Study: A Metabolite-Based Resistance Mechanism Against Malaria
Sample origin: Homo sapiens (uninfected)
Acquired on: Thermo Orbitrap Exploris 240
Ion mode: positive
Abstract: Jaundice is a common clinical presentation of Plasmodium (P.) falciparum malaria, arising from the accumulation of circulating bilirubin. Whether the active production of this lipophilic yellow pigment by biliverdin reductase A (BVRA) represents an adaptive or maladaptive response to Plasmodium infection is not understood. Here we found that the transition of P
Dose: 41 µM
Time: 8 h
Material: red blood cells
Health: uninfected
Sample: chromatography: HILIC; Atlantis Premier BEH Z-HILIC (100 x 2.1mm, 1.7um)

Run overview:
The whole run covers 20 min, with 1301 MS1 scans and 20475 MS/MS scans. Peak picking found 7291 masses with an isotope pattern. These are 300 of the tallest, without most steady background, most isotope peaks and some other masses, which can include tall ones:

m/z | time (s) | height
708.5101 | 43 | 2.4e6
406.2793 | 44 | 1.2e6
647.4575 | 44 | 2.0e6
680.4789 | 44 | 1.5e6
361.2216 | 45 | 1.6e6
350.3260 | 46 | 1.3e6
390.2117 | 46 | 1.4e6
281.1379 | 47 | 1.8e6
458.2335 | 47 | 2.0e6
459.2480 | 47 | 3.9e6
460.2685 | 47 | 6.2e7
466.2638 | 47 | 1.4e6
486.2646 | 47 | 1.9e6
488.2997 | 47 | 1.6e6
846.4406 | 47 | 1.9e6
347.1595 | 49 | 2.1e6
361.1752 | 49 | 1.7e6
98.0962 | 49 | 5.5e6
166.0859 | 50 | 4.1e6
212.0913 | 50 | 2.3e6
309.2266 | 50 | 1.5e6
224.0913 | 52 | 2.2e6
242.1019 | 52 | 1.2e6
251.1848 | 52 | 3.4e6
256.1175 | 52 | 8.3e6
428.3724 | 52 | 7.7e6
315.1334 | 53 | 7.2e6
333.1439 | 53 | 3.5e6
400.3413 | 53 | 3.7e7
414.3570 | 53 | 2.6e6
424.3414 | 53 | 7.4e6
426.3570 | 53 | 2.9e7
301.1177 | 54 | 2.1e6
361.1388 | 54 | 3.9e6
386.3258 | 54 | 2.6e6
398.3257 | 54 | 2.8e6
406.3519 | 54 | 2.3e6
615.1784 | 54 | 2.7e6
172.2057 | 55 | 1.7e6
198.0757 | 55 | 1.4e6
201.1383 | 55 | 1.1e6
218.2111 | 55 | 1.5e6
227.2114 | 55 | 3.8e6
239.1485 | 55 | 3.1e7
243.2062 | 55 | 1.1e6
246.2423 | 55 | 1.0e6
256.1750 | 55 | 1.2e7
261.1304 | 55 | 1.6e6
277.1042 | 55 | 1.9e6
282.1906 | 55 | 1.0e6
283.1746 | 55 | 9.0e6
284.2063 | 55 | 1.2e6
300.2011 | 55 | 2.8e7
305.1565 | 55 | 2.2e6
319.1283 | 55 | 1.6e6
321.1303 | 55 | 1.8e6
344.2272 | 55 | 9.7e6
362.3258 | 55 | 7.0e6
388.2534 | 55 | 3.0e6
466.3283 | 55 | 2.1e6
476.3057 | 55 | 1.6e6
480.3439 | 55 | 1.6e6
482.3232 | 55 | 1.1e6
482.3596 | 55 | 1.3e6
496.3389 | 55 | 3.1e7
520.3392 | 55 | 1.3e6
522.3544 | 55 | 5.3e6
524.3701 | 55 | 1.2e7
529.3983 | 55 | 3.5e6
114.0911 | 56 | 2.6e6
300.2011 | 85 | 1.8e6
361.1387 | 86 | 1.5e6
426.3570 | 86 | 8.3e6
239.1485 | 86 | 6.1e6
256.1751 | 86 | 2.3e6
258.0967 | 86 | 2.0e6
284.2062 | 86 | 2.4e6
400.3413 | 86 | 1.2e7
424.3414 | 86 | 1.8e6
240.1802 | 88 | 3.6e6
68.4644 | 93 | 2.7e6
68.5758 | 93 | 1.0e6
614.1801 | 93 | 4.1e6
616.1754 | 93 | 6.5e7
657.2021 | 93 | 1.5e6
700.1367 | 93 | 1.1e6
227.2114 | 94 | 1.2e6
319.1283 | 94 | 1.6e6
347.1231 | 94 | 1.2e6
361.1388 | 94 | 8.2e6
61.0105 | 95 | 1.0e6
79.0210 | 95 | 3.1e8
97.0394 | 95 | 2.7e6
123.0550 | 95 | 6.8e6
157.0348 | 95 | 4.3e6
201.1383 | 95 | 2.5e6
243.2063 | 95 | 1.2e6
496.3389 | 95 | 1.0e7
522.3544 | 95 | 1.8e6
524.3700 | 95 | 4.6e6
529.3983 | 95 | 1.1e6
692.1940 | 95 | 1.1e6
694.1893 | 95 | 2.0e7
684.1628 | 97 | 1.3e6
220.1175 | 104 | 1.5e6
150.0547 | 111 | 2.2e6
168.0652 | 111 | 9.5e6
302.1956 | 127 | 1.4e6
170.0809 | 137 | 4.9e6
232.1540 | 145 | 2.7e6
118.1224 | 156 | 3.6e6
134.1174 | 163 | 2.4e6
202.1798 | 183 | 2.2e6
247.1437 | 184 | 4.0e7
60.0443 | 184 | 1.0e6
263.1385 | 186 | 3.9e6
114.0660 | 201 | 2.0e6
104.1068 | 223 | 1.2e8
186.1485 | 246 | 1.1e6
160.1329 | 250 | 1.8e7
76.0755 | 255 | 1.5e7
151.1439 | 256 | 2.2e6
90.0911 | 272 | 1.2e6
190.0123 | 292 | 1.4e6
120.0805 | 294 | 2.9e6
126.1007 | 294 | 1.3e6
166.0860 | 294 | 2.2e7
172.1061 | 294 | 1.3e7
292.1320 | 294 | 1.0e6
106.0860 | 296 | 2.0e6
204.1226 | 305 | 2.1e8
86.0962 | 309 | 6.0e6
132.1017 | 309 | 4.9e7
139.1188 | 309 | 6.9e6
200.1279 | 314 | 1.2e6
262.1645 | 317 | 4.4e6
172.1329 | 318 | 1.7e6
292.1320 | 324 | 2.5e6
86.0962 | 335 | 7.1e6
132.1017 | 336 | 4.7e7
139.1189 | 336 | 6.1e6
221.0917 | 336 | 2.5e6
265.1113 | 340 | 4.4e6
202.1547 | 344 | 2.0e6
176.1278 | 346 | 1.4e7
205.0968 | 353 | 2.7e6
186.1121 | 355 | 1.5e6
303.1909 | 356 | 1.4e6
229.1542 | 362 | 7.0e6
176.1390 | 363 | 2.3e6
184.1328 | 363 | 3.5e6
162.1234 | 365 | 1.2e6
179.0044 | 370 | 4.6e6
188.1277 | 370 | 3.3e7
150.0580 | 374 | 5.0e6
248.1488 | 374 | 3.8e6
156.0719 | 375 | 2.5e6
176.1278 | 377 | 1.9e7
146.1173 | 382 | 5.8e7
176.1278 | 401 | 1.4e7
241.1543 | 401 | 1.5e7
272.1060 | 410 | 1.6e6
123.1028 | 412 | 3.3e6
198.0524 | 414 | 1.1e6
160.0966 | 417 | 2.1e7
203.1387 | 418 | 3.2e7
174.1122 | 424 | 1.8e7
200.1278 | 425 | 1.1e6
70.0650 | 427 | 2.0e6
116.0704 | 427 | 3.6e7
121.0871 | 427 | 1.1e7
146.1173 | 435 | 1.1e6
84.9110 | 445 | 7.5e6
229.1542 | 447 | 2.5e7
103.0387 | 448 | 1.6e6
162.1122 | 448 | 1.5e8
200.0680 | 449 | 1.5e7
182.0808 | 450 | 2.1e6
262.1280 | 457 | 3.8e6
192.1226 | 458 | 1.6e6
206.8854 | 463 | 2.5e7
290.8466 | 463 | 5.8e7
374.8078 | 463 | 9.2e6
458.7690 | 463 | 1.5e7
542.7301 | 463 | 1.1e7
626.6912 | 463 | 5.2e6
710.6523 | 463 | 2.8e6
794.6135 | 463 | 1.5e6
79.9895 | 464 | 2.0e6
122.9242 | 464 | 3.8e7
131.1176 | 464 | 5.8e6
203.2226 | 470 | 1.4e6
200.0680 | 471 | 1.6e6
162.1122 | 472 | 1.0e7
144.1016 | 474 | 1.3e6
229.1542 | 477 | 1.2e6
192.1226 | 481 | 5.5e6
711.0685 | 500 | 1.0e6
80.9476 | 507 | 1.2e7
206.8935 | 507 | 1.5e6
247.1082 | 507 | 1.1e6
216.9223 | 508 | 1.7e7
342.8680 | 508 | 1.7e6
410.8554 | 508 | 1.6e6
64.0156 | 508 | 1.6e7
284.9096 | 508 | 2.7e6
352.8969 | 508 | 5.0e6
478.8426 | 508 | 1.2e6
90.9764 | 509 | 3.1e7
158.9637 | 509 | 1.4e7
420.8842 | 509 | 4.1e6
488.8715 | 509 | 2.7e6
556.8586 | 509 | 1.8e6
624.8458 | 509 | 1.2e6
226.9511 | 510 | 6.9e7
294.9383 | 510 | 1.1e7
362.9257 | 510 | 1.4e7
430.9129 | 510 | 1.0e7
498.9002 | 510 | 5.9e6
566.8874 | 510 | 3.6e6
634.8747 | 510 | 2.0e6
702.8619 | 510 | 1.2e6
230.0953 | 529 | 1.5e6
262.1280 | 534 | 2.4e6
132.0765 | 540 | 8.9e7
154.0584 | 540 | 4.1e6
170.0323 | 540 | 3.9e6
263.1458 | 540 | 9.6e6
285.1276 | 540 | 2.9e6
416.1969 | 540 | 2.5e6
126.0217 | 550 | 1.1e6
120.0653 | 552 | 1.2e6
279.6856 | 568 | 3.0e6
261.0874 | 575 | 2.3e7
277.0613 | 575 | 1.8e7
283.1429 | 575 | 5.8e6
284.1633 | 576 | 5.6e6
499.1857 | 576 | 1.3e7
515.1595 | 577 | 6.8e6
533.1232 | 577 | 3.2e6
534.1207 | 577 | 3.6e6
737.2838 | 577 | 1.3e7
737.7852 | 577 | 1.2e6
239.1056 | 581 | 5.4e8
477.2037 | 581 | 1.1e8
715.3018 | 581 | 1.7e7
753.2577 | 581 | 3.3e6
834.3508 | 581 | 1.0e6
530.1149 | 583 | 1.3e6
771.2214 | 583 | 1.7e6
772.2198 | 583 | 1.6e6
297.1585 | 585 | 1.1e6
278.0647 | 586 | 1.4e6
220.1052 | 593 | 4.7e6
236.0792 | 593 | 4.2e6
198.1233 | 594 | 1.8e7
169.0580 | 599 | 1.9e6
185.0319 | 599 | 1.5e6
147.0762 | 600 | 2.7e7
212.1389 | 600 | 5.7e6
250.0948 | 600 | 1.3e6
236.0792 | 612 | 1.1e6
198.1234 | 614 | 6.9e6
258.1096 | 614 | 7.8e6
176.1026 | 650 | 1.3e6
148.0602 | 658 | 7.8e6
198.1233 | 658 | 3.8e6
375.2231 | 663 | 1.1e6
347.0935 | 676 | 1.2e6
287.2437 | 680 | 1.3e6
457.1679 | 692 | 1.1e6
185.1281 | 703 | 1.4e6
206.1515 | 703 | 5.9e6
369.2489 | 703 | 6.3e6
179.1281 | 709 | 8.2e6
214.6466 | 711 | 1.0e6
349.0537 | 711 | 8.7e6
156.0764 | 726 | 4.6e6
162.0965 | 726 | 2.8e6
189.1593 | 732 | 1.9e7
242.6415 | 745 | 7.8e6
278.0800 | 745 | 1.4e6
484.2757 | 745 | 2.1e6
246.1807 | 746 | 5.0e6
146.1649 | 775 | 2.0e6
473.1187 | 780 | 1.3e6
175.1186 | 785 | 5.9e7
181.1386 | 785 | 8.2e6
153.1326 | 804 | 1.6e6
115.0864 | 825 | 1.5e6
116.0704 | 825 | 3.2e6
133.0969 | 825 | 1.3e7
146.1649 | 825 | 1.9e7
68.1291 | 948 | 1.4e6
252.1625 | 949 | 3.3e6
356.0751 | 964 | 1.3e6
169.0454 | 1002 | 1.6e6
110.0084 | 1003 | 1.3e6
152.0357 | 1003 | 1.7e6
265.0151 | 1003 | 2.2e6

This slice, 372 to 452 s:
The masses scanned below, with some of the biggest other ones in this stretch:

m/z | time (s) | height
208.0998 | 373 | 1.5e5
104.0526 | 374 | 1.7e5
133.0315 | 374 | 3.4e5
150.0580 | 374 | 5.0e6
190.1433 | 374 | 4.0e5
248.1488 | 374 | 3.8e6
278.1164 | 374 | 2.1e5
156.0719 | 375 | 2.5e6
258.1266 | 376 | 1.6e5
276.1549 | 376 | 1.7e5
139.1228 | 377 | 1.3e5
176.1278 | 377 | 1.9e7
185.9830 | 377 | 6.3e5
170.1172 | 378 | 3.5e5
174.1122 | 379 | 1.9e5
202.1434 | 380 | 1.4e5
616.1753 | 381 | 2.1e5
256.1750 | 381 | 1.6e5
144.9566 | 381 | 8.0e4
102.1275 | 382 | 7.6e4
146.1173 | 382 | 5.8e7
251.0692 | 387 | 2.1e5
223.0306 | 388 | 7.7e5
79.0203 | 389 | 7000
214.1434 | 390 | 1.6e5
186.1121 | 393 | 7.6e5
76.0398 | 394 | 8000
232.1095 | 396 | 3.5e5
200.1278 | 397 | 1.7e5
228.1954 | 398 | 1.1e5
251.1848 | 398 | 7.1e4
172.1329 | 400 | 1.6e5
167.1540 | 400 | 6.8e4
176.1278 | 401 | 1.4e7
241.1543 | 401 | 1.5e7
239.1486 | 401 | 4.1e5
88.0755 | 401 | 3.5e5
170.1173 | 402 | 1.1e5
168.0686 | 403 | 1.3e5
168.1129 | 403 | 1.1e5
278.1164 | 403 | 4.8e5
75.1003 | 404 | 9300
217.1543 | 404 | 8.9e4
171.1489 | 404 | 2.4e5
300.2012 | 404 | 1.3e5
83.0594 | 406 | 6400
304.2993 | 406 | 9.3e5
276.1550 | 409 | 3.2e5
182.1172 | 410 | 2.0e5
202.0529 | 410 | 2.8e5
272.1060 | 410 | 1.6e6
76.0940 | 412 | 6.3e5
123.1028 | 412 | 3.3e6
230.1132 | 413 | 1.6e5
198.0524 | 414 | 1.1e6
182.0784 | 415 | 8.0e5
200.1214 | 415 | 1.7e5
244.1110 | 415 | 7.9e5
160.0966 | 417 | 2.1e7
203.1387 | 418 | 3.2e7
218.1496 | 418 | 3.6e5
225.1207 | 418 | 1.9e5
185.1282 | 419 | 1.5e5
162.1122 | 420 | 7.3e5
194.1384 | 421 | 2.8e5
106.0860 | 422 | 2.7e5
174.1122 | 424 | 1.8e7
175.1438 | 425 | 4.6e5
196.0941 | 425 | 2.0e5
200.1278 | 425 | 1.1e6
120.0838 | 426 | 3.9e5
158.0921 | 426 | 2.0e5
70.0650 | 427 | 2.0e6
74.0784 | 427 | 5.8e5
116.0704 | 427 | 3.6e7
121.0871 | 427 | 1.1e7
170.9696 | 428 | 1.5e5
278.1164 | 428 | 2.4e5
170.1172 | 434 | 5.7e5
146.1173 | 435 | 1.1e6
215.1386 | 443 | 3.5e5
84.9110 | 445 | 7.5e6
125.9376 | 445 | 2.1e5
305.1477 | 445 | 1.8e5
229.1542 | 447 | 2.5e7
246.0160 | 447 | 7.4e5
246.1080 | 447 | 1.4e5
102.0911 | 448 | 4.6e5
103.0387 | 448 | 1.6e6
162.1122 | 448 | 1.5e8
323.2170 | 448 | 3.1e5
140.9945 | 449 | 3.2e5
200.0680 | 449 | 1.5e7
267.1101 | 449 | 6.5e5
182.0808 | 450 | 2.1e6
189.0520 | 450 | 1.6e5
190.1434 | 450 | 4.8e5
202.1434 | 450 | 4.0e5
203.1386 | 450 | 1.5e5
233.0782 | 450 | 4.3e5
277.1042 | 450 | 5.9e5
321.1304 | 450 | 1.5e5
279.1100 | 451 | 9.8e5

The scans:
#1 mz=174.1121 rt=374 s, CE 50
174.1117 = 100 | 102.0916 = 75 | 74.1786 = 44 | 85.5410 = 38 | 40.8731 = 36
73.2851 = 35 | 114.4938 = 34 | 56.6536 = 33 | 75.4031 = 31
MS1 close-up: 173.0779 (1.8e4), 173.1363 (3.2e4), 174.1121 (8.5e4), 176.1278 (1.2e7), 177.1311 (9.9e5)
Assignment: The ion is C8H16NO3+. A better scan would help confirm this. Much of the strong signal is not assigned to this ion.

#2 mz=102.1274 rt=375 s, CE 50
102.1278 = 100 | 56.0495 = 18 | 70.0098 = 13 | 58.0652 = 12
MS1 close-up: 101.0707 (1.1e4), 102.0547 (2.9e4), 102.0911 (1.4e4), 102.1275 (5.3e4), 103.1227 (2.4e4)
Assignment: Ion C6H16N+, likely [M+H]+ of C6H15N; structure open.

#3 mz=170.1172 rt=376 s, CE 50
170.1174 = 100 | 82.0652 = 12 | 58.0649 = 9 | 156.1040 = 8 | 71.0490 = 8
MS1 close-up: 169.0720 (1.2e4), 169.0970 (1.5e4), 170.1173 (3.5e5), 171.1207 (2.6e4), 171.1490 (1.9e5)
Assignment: Ion C9H16NO2+, likely [M+H]+ of C9H15NO2; structure open. (p = 0.79).
Peak formulas, by exact mass: 58.0649: C3H8N+; 71.0490: C4H7O+; 82.0652: C5H8N+; 170.1174: C9H16NO2+ precursor
Possible structures for C9H15NO2 [M+H]+ (probability): COCCCN1C=CC(=O)CC1 (in silico) 0.07; 2-(hydroxymethyl)-8-methyl-8-azabicyclo[3.2.1]octan-3-one, CN1C2CCC1C(CO)C(=O)C2 0.03; none of these 0.90

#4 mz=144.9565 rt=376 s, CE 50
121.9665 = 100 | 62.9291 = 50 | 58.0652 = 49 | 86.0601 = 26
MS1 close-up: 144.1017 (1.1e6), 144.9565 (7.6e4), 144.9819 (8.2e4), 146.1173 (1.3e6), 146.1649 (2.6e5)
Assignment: Reads as inorganic or metal-containing ion. A better scan would help confirm this. (p = 0.78) The spectrum may be mixed.

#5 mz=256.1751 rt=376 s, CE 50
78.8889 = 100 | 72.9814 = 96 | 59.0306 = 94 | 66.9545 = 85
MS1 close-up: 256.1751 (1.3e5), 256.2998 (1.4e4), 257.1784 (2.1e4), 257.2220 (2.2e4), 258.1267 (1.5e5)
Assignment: The ion is C10H26NO6+. This ion alone may not settle the call. Much of the strong signal is not assigned to this ion.

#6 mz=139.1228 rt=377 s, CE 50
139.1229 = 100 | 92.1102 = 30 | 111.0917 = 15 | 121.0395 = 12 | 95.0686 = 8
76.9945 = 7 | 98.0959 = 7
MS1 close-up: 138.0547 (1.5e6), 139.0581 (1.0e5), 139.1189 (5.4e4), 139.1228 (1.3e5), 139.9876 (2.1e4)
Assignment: The ion is C8H15N2+. A better scan would help confirm this. The spectrum may be mixed.

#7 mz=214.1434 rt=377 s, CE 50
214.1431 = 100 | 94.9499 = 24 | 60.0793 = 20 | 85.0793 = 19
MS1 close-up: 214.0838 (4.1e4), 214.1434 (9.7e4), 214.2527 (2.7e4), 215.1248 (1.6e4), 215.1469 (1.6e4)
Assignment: Tentative composition C11H20NO3+. A better scan would help confirm this.

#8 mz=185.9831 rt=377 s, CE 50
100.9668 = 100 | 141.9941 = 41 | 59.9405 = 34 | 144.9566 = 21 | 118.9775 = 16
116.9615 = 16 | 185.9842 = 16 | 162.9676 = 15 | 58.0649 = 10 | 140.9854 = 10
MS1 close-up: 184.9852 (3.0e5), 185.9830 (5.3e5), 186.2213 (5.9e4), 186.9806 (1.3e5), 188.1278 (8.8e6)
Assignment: Reads as inorganic or metal-containing ion. (p = 0.80)

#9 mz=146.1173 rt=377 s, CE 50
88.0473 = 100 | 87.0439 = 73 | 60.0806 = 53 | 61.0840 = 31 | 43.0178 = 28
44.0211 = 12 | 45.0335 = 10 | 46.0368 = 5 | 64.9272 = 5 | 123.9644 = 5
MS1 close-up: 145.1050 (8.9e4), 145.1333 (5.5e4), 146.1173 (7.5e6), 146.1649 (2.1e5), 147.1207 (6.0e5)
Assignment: Ion C7H16NO2+, likely [M]+ of C7H16NO2; structure open. (p = 0.80).
Peak formulas, by exact mass: 43.0178: C2H3O+; 45.0335: C2H5O+; 60.0806: C3H10N+; 87.0439: C4H7O2+
Possible structures for C7H16NO2 [M]+ (probability): Acetylcholine, CC(=O)OCC[N+](C)(C)C 0.16; Deoxycarnitine, C[N+](C)(C)CCCC(=O)O 0.11; 1-acetyloxyethyl(trimethyl)azanium, CC(=O)OC(C)[N+](C)(C)C 0.04; none of these 0.69

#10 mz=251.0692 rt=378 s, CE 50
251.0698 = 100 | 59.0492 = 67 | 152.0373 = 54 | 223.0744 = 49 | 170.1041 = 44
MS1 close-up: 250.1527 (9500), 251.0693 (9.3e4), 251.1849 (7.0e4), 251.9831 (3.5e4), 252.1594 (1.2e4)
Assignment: Tentative composition C8H15N2O5S+. (p = 0.78).
Peak formulas, by exact mass: 59.0492: C3H7O+; 152.0373: C4H10NO3S+; 223.0744: C7H15N2O4S+; 251.0698: C8H15N2O5S+ precursor

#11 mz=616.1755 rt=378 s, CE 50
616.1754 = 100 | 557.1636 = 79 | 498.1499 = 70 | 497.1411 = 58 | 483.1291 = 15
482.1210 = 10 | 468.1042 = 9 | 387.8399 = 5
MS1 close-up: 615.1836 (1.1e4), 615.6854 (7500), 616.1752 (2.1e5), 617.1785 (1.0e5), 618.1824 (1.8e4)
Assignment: Ranked ion formulas (unconfirmed): C28H30N3O13+, score 0.17.

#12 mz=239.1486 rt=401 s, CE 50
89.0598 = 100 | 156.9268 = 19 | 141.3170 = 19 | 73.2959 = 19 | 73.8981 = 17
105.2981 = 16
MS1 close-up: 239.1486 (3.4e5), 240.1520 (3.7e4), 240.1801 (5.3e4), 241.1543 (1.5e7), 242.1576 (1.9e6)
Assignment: Ion C10H23O6+, likely [M+H]+ of C10H22O6; structure open. (p = 0.72).
Peak formulas, by exact mass: 89.0598: C4H9O2+
Possible structures for C10H22O6 [M+H]+ (probability): pentaethylene glycol, OCCOCCOCCOCCOCCO 0.48; none of these 0.52

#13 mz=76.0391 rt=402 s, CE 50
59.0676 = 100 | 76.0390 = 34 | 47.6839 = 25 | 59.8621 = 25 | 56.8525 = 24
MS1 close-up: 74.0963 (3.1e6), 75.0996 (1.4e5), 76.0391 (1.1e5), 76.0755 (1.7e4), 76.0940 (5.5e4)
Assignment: Tentative composition C2H6NO2+. A better scan would help confirm this.

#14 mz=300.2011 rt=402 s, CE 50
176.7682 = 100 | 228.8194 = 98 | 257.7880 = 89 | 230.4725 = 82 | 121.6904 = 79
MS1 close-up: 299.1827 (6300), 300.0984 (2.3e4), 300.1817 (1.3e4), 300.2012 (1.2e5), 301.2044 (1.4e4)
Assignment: The ion is C12H30NO7+. A better scan would help confirm this. Much of the strong signal is not assigned to this ion.

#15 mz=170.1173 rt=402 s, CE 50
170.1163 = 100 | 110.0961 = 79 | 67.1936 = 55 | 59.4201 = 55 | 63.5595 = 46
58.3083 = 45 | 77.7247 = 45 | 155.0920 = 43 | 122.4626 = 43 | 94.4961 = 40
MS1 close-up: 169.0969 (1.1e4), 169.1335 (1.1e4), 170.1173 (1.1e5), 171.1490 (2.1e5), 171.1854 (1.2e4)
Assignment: The ion is C9H16NO2+. A better scan would help confirm this. Much of the strong signal is not assigned to this ion.

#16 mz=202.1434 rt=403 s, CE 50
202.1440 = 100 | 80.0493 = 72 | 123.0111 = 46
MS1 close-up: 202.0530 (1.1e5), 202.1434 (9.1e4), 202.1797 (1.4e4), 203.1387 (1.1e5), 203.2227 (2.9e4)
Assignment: Tentative composition C10H20NO3+. (p = 0.83) The spectrum may be mixed.
Peak formulas, by exact mass: 80.0493: C5H6N+; 202.1440: C10H20NO3+ precursor

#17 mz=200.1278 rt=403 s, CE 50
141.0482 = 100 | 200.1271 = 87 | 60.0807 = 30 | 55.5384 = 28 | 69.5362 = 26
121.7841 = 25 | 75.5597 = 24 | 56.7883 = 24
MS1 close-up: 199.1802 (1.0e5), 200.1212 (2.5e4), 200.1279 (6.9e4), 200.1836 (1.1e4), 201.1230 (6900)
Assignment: Tentative composition C10H18NO3+. A better scan would help confirm this. Much of the strong signal is not assigned to this ion.

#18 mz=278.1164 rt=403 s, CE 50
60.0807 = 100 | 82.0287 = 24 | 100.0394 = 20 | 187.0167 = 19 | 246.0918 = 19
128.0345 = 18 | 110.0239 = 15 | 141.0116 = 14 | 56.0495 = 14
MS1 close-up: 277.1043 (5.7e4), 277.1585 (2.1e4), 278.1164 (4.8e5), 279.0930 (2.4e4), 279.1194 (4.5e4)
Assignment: Tentative composition C10H20N3O4S+. A better scan would help confirm this. (p = 0.75).
Peak formulas, by exact mass: 56.0495: C3H6N+; 60.0807: C3H10N+; 82.0287: C4H4NO+; 100.0394: C4H6NO2+; 110.0239: C5H4NO2+; 128.0345: C5H6NO3+; 141.0116: C5H5N2OS+

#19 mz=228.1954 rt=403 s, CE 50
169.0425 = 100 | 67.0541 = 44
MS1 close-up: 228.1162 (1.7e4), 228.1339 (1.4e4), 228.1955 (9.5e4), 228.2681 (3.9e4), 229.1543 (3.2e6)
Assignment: The ion is C13H26NO2+. A better scan would help confirm this. The spectrum may be mixed.

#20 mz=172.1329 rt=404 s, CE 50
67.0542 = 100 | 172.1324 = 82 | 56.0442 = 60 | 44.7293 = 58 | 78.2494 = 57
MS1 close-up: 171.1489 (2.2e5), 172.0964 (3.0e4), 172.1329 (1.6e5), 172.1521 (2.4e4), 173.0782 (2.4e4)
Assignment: The ion is C9H18NO2+. A better scan would help confirm this.

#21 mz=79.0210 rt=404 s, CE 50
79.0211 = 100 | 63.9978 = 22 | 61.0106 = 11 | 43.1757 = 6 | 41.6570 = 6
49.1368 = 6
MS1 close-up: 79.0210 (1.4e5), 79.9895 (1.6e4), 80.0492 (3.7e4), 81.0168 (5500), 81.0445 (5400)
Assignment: C2H6OS, seen as [M+H]+; assigned to Dimethyl sulfoxide, C[S+](C)[O-]. (p = 0.90).
Peak formulas, by exact mass: 61.0106: C2H5S+; 79.0211: C2H7OS+ precursor
Possible structures for C2H6OS [M+H]+ (probability): Dimethyl sulfoxide, C[S+](C)[O-] 0.90; none of these 0.10

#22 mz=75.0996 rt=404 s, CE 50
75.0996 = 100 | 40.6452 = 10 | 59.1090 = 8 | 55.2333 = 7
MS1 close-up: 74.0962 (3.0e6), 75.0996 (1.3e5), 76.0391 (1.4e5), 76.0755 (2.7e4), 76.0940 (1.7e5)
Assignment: The ion is C4H12N+. The selected precursor is its M+1 isotope peak.

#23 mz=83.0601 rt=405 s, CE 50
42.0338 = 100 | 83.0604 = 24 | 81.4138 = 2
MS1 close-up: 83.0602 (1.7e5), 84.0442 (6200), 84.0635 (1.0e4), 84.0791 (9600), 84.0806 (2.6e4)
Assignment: The ion is C4H7N2+. A better scan would help confirm this. (p = 0.98).
Peak formulas, by exact mass: 42.0338: C2H4N+; 83.0604: C4H7N2+ precursor

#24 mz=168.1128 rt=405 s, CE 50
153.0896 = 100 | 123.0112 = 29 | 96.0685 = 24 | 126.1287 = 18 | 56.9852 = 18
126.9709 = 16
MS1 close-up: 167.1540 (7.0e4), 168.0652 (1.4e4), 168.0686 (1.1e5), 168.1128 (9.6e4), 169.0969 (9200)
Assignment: Ion C8H14N3O+, likely [M+H]+ of C8H13N3O; structure open. A better scan would help confirm this. (p = 0.79) The spectrum may be mixed.
Peak formulas, by exact mass: 153.0896: C7H11N3O+•

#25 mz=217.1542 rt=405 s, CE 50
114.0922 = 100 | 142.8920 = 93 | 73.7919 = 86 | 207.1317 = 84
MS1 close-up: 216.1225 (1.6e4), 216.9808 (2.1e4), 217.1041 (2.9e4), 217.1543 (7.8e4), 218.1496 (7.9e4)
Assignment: Tentative composition C10H21N2O3+. A better scan would help confirm this. Much of the strong signal is not assigned to this ion.

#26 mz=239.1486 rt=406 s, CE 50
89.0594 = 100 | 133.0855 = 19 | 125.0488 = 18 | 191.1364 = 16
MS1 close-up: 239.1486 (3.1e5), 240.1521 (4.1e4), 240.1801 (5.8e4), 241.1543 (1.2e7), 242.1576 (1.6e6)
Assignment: Tentatively pentaethylene glycol, OCCOCCOCCOCCOCCO (C10H22O6, [M+H]+). (p = 0.59).
Peak formulas, by exact mass: 89.0594: C4H9O2+; 133.0855: C6H13O3+
Possible structures for C10H22O6 [M+H]+ (probability): pentaethylene glycol, OCCOCCOCCOCCOCCO 0.59; none of these 0.41

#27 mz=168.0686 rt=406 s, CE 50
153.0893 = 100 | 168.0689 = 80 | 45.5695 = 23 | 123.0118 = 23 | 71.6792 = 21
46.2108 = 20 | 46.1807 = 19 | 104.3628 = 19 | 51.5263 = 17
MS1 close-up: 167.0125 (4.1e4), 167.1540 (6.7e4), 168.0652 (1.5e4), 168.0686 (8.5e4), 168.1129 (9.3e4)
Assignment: Tentative composition C5H14NO3S+. A better scan would help confirm this. Much of the strong signal is not assigned to this ion. The spectrum may be mixed.

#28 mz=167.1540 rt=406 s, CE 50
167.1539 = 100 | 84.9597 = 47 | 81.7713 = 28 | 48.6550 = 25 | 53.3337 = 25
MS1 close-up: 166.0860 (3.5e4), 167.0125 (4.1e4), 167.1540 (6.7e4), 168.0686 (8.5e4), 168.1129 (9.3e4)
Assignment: Tentative composition C10H19N2+. This ion alone may not settle the call. Much of the strong signal is not assigned to this ion.

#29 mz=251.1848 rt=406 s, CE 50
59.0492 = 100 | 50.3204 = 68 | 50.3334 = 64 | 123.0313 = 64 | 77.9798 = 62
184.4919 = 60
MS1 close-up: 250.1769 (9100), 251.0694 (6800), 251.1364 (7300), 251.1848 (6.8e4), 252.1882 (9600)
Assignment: Tentative composition C12H27O5+. Much of the strong signal is not assigned to this ion.

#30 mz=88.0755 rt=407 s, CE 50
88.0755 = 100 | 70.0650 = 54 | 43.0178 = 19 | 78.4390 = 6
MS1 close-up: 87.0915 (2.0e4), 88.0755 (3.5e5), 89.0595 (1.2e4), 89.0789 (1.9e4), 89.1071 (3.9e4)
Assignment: The ion is C4H10NO+. May be an in-source fragment. (p = 1.00).
Peak formulas, by exact mass: 43.0178: C2H3O+; 70.0650: C4H8N+; 88.0755: C4H10NO+ precursor

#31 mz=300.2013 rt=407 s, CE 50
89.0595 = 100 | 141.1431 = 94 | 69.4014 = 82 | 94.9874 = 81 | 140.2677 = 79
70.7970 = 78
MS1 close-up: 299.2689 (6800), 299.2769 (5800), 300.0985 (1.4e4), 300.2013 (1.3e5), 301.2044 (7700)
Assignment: Tentative composition C12H30NO7+. This ion alone may not settle the call. Much of the strong signal is not assigned to this ion.

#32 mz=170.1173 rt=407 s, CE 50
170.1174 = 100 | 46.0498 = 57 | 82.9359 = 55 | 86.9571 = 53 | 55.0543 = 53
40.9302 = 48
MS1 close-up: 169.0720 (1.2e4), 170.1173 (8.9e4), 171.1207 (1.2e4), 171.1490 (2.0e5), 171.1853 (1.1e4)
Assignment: Tentative composition C9H16NO2+. Much of the strong signal is not assigned to this ion.

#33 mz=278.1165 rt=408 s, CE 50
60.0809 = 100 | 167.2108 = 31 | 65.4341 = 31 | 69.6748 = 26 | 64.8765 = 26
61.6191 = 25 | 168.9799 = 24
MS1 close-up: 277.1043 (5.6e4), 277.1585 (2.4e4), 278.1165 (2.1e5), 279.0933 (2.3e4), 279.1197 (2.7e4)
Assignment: Tentative composition C10H20N3O4S+. A better scan would help confirm this. Much of the strong signal is not assigned to this ion.

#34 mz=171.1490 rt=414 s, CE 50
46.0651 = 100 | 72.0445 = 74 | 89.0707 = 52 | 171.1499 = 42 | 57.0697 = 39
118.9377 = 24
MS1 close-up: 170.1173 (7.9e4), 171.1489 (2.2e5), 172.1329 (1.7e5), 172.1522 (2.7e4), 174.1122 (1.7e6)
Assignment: Ion C9H19N2O+, likely [M+H]+ of C9H18N2O; structure open. (p = 0.80).
Peak formulas, by exact mass: 46.0651: C2H8N+; 57.0697: C4H9+; 72.0445: C3H6NO+; 89.0707: C3H9N2O+; 171.1499: C9H19N2O+ precursor

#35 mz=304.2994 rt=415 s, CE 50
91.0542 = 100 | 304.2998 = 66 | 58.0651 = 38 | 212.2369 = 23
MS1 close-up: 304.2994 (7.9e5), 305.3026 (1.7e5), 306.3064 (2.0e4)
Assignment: Benzododecinium, CCCCCCCCCCCC[N+](C)(C)Cc1ccccc1 or a close isomer (C21H38N, [M]+). (p = 0.97). Class: Benzene and substituted derivatives.
Peak formulas, by exact mass: 58.0651: C3H8N+; 91.0542: C7H7+; 212.2369: C14H30N+; 304.2998: C21H38N+ precursor

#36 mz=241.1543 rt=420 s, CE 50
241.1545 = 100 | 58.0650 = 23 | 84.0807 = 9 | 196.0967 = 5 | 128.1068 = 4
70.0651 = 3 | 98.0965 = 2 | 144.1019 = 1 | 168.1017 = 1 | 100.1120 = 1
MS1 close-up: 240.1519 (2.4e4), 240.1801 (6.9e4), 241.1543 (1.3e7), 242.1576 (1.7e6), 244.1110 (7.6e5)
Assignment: The ion is C12H21N2O3+. (p = 1.00). Class: Carboxylic acids and derivatives.
Peak formulas, by exact mass: 58.0650: C3H8N+; 70.0651: C4H8N+; 84.0807: C5H10N+; 98.0965: C6H12N+; 128.1068: C7H14NO+; 144.1019: C7H14NO2+; 168.1017: C9H14NO2+; 196.0967: C10H14NO3+; 241.1545: C12H21N2O3+ precursor

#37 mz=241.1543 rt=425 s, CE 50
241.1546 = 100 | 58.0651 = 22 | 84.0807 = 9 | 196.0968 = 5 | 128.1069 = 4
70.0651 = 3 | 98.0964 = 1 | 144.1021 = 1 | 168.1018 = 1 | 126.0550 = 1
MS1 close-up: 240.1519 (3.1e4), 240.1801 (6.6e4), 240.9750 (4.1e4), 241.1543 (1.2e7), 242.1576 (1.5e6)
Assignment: The ion is C12H21N2O3+. (p = 1.00). Class: Carboxylic acids and derivatives.
Peak formulas, by exact mass: 58.0651: C3H8N+; 70.0651: C4H8N+; 84.0807: C5H10N+; 98.0964: C6H12N+; 128.1069: C7H14NO+; 144.1021: C7H14NO2+; 196.0968: C10H14NO3+; 241.1546: C12H21N2O3+ precursor

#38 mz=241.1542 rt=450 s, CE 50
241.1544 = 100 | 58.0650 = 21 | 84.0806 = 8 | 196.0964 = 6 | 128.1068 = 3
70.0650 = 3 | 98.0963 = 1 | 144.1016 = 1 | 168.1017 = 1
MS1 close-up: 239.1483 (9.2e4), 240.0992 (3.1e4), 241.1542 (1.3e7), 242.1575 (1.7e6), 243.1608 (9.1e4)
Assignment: The ion is C12H21N2O3+. (p = 1.00). Class: Carboxylic acids and derivatives.
Peak formulas, by exact mass: 58.0650: C3H8N+; 70.0650: C4H8N+; 84.0806: C5H10N+; 98.0963: C6H12N+; 128.1068: C7H14NO+; 144.1016: C7H14NO2+; 168.1017: C9H14NO2+; 196.0964: C10H14NO3+; 241.1544: C12H21N2O3+ precursor

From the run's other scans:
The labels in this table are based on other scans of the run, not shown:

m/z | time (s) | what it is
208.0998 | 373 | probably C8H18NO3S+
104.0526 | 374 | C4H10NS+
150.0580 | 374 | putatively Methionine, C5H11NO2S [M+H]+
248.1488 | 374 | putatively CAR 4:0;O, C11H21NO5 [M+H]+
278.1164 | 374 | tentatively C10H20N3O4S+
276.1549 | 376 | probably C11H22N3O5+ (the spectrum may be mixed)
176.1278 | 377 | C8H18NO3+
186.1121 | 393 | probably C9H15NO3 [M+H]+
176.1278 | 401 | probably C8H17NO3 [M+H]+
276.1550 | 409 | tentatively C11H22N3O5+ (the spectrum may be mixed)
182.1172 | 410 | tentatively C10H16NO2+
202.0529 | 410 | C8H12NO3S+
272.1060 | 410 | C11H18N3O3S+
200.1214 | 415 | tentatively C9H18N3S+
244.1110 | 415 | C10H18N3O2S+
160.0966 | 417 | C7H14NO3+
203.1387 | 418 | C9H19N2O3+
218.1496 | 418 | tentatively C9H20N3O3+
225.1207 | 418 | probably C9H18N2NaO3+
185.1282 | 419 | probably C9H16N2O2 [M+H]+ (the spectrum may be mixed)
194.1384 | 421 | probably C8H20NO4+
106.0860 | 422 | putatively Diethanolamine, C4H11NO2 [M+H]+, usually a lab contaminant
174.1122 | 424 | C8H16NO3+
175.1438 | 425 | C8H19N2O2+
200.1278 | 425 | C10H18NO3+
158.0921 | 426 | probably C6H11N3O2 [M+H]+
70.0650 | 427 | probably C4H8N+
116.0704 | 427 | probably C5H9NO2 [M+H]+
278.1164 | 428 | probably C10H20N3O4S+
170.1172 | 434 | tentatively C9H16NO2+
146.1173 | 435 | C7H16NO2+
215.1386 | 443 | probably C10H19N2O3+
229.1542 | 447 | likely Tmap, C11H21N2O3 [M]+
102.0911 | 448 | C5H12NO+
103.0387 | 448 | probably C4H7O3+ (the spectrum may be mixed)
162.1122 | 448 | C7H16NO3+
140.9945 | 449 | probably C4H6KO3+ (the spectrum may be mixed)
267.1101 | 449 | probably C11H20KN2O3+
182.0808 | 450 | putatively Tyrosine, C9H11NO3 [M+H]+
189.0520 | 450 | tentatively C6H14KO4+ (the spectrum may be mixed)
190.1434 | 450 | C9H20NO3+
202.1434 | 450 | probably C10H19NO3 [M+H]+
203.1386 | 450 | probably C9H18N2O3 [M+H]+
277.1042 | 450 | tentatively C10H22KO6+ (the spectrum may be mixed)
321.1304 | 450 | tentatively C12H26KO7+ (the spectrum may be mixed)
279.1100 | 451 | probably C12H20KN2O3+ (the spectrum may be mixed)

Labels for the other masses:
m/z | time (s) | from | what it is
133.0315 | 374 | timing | probably [M+H-NH3]+ of the molecule that gives 150.0580 (putatively Methionine)
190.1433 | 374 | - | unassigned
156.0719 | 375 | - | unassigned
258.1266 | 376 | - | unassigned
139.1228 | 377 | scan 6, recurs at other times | probably C8H15N2+ (the spectrum may be mixed) (perhaps background, or a peak's tail)
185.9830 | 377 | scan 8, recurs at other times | probably an inorganic or metal-containing ion (perhaps background, or a peak's tail)
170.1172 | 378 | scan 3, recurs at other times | probably C9H15NO2 [M+H]+ (perhaps background, or a peak's tail)
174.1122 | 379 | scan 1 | probably C8H16NO3+ (the spectrum may be mixed)
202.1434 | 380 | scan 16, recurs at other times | tentatively C10H20NO3+ (the spectrum may be mixed) (perhaps background, or a peak's tail)
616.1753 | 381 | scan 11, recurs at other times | unassigned (perhaps background, or a peak's tail)
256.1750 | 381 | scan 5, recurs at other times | probably C10H26NO6+ (the spectrum may be mixed) (perhaps background, or a peak's tail)
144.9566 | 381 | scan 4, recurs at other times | probably an inorganic or metal-containing ion (perhaps background, or a peak's tail)
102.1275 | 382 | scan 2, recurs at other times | probably C6H15N [M+H]+ (perhaps background, or a peak's tail)
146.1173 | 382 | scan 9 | probably C7H16NO2 [M]+
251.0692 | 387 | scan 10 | tentatively C8H15N2O5S+
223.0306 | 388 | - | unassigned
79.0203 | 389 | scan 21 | Dimethyl sulfoxide, C2H6OS [M+H]+, usually a lab contaminant
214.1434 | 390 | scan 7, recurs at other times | tentatively C11H20NO3+ (perhaps background, or a peak's tail)
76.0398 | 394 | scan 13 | tentatively C2H6NO2+
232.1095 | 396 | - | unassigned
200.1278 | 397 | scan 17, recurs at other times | tentatively C10H18NO3+ (the spectrum may be mixed) (perhaps background, or a peak's tail)
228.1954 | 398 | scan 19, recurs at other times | probably C13H26NO2+ (the spectrum may be mixed) (perhaps background, or a peak's tail)
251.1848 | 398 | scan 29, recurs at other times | tentatively C12H27O5+ (the spectrum may be mixed) (perhaps background, or a peak's tail)
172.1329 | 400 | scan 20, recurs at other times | probably C9H18NO2+ (perhaps background, or a peak's tail)
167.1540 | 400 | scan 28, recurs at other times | tentatively C10H19N2+ (the spectrum may be mixed) (perhaps background, or a peak's tail)
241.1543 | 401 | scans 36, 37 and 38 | C12H21N2O3+
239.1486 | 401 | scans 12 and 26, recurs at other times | tentatively pentaethylene glycol, C10H22O6 [M+H]+, usually a lab contaminant (perhaps background, or a peak's tail)
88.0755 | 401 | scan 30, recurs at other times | C4H10NO+ (perhaps background, or a peak's tail)
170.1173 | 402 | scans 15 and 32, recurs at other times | probably C9H16NO2+ (the spectrum may be mixed) (perhaps background, or a peak's tail)
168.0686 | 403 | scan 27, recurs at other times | tentatively C5H14NO3S+ (the spectrum may be mixed) (perhaps background, or a peak's tail)
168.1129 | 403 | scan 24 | probably C8H13N3O [M+H]+ (the spectrum may be mixed)
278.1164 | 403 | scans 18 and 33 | tentatively C10H20N3O4S+
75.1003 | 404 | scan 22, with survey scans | probably an isotope peak of 74.0970
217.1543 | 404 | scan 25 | tentatively C10H21N2O3+ (the spectrum may be mixed)
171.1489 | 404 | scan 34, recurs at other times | probably C9H18N2O [M+H]+ (perhaps background, or a peak's tail)
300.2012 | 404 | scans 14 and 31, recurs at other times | probably C12H30NO7+ (the spectrum may be mixed) (perhaps background, or a peak's tail)
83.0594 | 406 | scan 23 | probably C4H7N2+
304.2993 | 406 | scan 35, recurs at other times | Benzododecinium or an isomer, C21H38N [M]+, usually a lab contaminant (perhaps background, or a peak's tail)
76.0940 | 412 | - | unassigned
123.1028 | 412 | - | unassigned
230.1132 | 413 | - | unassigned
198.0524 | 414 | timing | probably [M+K]+ of the molecule that gives 160.0966 (C7H13NO3)
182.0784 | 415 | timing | probably [M+Na]+ of the molecule that gives 160.0966 (C7H13NO3)
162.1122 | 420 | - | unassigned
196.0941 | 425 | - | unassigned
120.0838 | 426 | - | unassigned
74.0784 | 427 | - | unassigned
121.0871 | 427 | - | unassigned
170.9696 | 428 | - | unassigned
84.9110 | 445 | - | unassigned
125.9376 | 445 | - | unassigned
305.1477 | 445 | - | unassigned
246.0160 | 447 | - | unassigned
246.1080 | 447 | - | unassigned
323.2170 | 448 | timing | probably [2M+H]+ of the molecule that gives 162.1122 (C7H15NO3)
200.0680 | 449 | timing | probably [M+K]+ of the molecule that gives 162.1122 (C7H15NO3)
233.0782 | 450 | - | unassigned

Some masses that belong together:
- At 374 s, 2 masses probably come from one molecule, putatively Methionine (C5H11NO2S): 150.0580 [M+H]+ and 133.0315 [M+H-NH3]+.
- At 417 s, 3 masses probably come from one molecule, C7H13NO3: 160.0966 [M+H]+, 182.0784 [M+Na]+ and 198.0524 [M+K]+.
- At 448 s, 3 masses probably come from one molecule, C7H15NO3: 162.1122 [M+H]+, 200.0680 [M+K]+ and 323.2170 [2M+H]+.